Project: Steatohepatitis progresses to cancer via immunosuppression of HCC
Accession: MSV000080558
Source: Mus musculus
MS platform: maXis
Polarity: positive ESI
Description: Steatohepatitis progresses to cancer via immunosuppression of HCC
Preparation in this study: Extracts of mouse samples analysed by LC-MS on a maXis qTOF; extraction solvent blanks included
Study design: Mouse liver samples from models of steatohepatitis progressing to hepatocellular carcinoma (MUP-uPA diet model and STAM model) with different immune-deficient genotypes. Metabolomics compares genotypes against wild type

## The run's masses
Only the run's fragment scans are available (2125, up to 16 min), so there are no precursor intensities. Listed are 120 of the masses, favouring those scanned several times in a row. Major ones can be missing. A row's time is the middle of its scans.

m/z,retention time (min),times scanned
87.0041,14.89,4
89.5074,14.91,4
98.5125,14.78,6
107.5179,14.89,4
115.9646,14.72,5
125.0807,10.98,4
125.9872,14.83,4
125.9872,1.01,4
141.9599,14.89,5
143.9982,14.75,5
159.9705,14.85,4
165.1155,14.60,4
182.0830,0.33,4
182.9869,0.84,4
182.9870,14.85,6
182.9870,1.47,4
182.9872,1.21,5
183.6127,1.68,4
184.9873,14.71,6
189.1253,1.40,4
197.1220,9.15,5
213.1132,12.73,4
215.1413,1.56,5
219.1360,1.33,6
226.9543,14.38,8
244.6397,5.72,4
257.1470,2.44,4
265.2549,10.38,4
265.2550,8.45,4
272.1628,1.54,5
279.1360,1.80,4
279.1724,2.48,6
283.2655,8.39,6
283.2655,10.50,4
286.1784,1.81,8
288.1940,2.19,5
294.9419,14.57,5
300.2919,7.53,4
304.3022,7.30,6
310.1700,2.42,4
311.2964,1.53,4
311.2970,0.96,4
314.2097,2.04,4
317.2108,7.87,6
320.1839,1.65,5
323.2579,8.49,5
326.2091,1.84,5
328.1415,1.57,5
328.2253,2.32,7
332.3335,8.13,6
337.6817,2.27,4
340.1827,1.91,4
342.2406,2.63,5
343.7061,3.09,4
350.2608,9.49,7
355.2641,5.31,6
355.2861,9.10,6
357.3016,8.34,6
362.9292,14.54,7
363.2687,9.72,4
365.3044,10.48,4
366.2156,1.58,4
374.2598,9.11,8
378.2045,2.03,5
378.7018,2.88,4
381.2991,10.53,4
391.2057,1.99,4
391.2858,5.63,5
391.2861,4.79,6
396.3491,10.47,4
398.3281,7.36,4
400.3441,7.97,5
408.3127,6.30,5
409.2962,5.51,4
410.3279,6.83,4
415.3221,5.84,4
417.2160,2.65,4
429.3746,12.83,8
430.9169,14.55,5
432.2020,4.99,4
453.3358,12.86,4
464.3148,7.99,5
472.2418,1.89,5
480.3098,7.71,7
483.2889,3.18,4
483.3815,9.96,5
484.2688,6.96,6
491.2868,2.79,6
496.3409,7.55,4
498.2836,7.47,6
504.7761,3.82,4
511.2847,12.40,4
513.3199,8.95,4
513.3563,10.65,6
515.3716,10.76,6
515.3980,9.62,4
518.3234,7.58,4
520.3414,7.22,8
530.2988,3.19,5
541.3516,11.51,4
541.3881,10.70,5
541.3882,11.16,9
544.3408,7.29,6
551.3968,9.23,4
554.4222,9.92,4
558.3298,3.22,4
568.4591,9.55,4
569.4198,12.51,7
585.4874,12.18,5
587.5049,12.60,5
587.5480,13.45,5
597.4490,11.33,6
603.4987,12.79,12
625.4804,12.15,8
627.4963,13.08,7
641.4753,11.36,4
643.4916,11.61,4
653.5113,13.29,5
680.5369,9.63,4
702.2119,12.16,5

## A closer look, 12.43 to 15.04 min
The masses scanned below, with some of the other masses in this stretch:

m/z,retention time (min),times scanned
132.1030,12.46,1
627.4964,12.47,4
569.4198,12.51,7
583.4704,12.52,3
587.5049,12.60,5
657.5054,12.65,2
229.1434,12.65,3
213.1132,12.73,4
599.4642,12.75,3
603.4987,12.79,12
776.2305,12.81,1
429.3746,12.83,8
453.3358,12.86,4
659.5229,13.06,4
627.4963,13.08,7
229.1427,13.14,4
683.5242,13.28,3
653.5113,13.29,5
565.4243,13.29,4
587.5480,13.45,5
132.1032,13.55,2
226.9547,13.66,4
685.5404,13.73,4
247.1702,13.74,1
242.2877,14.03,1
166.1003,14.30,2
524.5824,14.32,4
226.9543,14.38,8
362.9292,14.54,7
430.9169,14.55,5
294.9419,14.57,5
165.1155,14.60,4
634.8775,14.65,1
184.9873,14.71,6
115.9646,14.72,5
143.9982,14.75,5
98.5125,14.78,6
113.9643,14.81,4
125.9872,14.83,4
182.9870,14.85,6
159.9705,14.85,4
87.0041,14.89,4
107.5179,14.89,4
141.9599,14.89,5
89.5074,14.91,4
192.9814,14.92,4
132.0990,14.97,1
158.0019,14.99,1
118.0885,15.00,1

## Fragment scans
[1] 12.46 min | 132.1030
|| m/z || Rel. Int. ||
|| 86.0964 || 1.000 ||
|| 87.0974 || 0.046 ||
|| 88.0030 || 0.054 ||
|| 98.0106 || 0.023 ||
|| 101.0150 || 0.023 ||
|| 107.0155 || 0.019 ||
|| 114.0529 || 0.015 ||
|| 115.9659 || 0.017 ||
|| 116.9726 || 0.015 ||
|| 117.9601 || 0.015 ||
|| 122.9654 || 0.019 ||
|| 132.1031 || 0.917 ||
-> Likely formula C6H13NO2 ([M+H]+, ion C6H14NO2+).
Candidates for C6H13NO2 [M+H]+, with the chance of each:
- Leucine, CC(C)CC(N)C(=O)O, p=6%
- Isoleucine, CCC(C)C(N)C(=O)O, p=6%
- Norleucine, CCCCC(N)C(=O)O, p=4%
- none of these, p=84%
Assigned peaks:
- 132.1031 C6H14NO2+ precursor
- 86.0964 C5H12N+ loss of CH2O2

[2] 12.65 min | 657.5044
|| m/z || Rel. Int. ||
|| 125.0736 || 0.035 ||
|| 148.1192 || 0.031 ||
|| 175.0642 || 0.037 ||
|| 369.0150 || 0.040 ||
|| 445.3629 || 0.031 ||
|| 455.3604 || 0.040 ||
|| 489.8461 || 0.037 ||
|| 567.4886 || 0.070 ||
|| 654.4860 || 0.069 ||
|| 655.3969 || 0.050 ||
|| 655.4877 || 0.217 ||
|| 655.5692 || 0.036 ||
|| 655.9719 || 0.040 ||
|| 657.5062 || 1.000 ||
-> Ion formula probably C39H70NaO6+. This scan alone may not settle the call.

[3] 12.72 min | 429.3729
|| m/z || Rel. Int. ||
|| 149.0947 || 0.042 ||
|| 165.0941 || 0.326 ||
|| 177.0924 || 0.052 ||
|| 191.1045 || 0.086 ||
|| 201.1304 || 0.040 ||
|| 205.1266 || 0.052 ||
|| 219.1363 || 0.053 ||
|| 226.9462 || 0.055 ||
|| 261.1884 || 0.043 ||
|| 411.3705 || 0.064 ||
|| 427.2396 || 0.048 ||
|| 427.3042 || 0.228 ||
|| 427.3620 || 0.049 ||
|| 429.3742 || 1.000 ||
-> Composition C29H49O2+; not identified further. This scan alone may not settle the call.

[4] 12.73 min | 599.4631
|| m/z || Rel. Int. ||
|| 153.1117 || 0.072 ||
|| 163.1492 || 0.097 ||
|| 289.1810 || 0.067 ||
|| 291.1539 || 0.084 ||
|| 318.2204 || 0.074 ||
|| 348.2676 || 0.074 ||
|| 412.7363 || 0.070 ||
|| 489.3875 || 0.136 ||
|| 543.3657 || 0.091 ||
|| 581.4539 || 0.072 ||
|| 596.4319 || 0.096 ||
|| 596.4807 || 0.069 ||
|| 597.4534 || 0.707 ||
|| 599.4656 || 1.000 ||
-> Precursor loses H2O to 581.4539. Candidate ion formulas, none certain: C33H63N2O7+ 0.53. If right, neutral C33H62N2O7, [M+H]+. Under C33H63N2O7+: assigned product ions: 581.4539 C33H61N2O6+, 163.1492 C12H19+. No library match.

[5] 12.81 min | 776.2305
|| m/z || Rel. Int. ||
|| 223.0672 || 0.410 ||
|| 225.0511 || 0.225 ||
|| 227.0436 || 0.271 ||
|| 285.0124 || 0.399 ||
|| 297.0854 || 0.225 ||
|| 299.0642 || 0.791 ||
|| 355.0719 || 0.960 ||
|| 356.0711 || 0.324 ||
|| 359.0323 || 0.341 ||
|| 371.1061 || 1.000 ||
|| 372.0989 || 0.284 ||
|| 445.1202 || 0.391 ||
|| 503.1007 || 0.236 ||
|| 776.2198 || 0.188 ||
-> Reads as siloxane background ion. This scan alone may not settle the call.

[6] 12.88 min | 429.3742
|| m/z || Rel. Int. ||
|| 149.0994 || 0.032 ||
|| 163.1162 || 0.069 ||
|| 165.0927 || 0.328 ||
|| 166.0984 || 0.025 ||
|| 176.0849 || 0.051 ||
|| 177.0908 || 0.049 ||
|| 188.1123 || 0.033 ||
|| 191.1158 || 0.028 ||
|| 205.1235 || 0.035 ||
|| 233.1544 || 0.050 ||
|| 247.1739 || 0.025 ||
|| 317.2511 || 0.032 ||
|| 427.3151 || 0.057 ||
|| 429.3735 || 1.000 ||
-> Composition C29H49O2+; not identified further.
Assigned peaks:
- 429.3735 C29H49O2+ precursor
- 317.2511 C21H33O2+
- 233.1544 C15H21O2+
- 205.1235 C13H17O2+
- 177.0908 C11H13O2+
- 165.0927 C10H13O2+

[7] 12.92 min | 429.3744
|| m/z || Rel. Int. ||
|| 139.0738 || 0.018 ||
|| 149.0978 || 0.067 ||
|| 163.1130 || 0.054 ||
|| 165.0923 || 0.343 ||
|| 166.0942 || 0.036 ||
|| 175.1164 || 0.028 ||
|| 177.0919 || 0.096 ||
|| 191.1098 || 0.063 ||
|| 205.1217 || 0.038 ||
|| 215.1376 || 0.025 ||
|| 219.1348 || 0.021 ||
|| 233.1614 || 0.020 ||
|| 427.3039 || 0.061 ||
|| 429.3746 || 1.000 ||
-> Composition C29H49O2+; not identified further. Likely class: Prenol lipids.
Candidates for C29H48O2 [M+H]+, with the chance of each:
- Cc1c(C)c2c(c(C)c1O)CCC(C)(C=CCC(C)CCCC(C)CCCC(C)C)O2, p=26%
- none of these, p=74%
Assigned peaks:
- 429.3746 C29H49O2+ precursor
- 205.1217 C13H17O2+
- 191.1098 C12H15O2+
- 177.0919 C11H13O2+
- 165.0923 C10H13O2+
- 163.1130 C11H15O+
- 149.0978 C10H13O+

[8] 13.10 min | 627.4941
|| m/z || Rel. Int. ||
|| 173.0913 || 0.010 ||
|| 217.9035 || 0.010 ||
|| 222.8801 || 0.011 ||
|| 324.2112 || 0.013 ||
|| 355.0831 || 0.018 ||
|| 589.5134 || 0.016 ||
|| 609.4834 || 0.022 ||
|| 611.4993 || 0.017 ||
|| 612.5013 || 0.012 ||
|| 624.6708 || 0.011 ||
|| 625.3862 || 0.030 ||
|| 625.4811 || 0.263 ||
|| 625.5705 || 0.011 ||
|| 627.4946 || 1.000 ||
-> Ion formula probably C40H67O5+. This scan alone may not settle the call.

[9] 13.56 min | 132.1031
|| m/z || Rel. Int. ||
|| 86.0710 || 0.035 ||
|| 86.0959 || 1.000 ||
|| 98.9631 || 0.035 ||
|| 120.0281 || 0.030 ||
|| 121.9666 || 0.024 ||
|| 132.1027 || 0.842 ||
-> Likely formula C6H13NO2 ([M+H]+, ion C6H14NO2+).
Candidates for C6H13NO2 [M+H]+, with the chance of each:
- Isoleucine, CCC(C)C(N)C(=O)O, p=30%
- Leucine, CC(C)CC(N)C(=O)O, p=5%
- none of these, p=65%
Assigned peaks:
- 132.1027 C6H14NO2+ precursor
- 86.0959 C5H12N+ loss of CH2O2

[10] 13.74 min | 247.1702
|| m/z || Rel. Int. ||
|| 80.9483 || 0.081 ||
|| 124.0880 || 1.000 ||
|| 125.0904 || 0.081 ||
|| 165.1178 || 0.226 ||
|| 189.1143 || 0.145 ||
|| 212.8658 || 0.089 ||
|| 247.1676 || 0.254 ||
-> Ion formula probably C12H19N6+. This scan alone may not settle the call.
Assigned peaks:
- 247.1676 C12H19N6+ precursor
- 189.1143 C10H13N4+ loss of C2H6N2
- 124.0880 C6H10N3+

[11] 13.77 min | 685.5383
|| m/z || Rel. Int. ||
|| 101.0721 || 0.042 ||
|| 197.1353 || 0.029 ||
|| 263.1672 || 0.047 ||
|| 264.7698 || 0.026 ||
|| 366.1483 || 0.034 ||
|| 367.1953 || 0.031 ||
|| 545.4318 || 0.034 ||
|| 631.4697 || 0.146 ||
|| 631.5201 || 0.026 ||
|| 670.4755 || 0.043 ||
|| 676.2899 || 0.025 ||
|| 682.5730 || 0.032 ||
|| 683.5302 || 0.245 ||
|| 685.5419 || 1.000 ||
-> Fragments with one fitting formula: 101.0721 C4H9N2O+. No confident formula. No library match.

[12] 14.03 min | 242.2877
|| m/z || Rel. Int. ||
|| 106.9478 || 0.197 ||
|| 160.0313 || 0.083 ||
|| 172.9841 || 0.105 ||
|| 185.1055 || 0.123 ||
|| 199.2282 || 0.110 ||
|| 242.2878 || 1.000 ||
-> Ion formula probably C16H36N+. This scan alone may not settle the call.

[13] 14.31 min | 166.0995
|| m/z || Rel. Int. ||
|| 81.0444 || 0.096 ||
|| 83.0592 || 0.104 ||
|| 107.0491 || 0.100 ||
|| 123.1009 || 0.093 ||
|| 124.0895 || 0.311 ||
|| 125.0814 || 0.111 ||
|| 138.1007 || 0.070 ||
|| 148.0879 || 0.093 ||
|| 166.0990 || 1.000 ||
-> Ion formula probably C8H12N3O+. This scan alone may not settle the call.

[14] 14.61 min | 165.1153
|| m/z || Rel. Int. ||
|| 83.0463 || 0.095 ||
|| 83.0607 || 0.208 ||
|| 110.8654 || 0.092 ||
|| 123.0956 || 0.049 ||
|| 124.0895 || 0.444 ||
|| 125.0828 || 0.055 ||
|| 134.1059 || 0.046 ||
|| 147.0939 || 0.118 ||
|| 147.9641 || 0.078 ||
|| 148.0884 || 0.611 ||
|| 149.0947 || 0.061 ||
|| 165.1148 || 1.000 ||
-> Composition C8H13N4+; not identified further.
Assigned peaks:
- 165.1148 C8H13N4+ precursor
- 148.0884 C8H10N3+ loss of NH3
- 125.0828 C5H9N4+ loss of C3H4
- 124.0895 C6H10N3+ loss of C2H3N
- 83.0607 C4H7N2+ loss of C4H6N2

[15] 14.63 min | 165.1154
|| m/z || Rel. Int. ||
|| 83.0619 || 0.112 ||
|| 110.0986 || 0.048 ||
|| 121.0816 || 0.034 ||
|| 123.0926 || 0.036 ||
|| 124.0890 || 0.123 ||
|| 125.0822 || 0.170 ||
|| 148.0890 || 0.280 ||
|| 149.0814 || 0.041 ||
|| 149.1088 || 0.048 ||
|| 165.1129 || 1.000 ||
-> Composition C8H13N4+; not identified further.
Assigned peaks:
- 165.1129 C8H13N4+ precursor
- 149.0814 C7H9N4+ loss of CH4
- 148.0890 C8H10N3+ loss of NH3
- 125.0822 C5H9N4+ loss of C3H4
- 124.0890 C6H10N3+ loss of C2H3N
- 123.0926 C7H11N2+ loss of CH2N2
- 110.0986 C7H12N+ loss of CHN3
- 83.0619 C4H7N2+ loss of C4H6N2

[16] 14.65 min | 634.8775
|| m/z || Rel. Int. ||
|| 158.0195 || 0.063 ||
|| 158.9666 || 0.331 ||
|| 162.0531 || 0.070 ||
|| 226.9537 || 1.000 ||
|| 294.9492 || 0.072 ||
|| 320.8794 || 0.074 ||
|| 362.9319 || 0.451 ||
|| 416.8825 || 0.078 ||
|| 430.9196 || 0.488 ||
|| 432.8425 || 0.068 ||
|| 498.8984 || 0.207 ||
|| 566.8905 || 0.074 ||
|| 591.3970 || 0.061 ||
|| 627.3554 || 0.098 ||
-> Reads as salt cluster ion.

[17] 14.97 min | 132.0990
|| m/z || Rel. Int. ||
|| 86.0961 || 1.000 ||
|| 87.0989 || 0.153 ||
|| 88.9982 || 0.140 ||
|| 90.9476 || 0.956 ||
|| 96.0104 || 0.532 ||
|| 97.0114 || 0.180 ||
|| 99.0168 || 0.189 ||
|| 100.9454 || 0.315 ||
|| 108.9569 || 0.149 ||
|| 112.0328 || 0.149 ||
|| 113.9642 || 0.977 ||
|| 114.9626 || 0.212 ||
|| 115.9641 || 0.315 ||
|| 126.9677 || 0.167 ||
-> No confident formula. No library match.

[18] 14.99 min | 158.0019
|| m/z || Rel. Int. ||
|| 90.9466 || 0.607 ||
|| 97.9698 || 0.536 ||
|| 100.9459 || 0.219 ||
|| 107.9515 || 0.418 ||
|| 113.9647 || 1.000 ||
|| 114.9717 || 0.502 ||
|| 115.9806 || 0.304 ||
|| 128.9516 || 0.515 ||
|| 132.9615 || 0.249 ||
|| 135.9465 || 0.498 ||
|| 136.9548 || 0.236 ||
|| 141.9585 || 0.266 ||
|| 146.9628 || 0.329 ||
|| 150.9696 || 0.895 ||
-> Reads as inorganic or metal-containing ion. This scan alone may not settle the call.

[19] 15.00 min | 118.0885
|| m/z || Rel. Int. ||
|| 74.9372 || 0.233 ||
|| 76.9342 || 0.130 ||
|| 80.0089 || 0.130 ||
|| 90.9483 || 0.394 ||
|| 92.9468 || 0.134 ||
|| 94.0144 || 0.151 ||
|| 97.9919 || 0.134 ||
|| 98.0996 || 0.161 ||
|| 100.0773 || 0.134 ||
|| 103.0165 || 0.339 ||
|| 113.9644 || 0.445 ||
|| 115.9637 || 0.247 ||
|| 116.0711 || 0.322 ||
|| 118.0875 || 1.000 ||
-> Precursor loses H2O to 100.0773. Fragments with one fitting formula: 116.0711 C5H10NO2+. No confident formula. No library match.

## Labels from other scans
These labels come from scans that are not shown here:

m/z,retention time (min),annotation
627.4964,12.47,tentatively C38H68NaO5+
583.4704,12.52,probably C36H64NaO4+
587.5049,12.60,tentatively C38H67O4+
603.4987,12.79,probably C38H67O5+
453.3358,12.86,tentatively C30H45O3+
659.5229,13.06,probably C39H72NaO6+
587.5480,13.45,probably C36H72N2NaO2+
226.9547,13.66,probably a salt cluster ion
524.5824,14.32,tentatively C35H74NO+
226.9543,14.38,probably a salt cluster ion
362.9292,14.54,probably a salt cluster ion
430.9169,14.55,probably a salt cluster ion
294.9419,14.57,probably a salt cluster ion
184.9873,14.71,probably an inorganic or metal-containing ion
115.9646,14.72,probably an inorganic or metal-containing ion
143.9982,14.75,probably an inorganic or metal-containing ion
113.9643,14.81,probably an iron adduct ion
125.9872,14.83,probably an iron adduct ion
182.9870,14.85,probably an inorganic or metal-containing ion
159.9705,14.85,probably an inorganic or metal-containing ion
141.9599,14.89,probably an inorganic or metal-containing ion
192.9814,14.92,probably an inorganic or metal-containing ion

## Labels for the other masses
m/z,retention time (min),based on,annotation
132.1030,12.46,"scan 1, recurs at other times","probably C6H13NO2 [M+H]+ (perhaps background, or a peak's tail)"
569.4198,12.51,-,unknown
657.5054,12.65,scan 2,tentatively C39H70NaO6+
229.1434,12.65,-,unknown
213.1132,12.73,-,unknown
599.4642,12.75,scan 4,unknown
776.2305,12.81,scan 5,probably a siloxane background ion
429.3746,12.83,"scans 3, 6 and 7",probably C29H49O2+
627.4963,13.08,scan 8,tentatively C40H67O5+
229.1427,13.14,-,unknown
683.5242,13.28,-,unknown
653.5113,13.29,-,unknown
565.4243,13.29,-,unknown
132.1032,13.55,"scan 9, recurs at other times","probably C6H13NO2 [M+H]+ (perhaps background, or a peak's tail)"
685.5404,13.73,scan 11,unknown
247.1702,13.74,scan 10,tentatively C12H19N6+
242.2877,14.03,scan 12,tentatively C16H36N+
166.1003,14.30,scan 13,tentatively C8H12N3O+
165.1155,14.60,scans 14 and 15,C8H13N4+
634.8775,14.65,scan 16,probably a salt cluster ion
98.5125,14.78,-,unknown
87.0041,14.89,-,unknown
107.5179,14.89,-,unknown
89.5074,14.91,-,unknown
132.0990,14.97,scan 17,unknown
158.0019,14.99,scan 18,probably an inorganic or metal-containing ion
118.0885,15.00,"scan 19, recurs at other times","unknown (perhaps background, or a peak's tail)"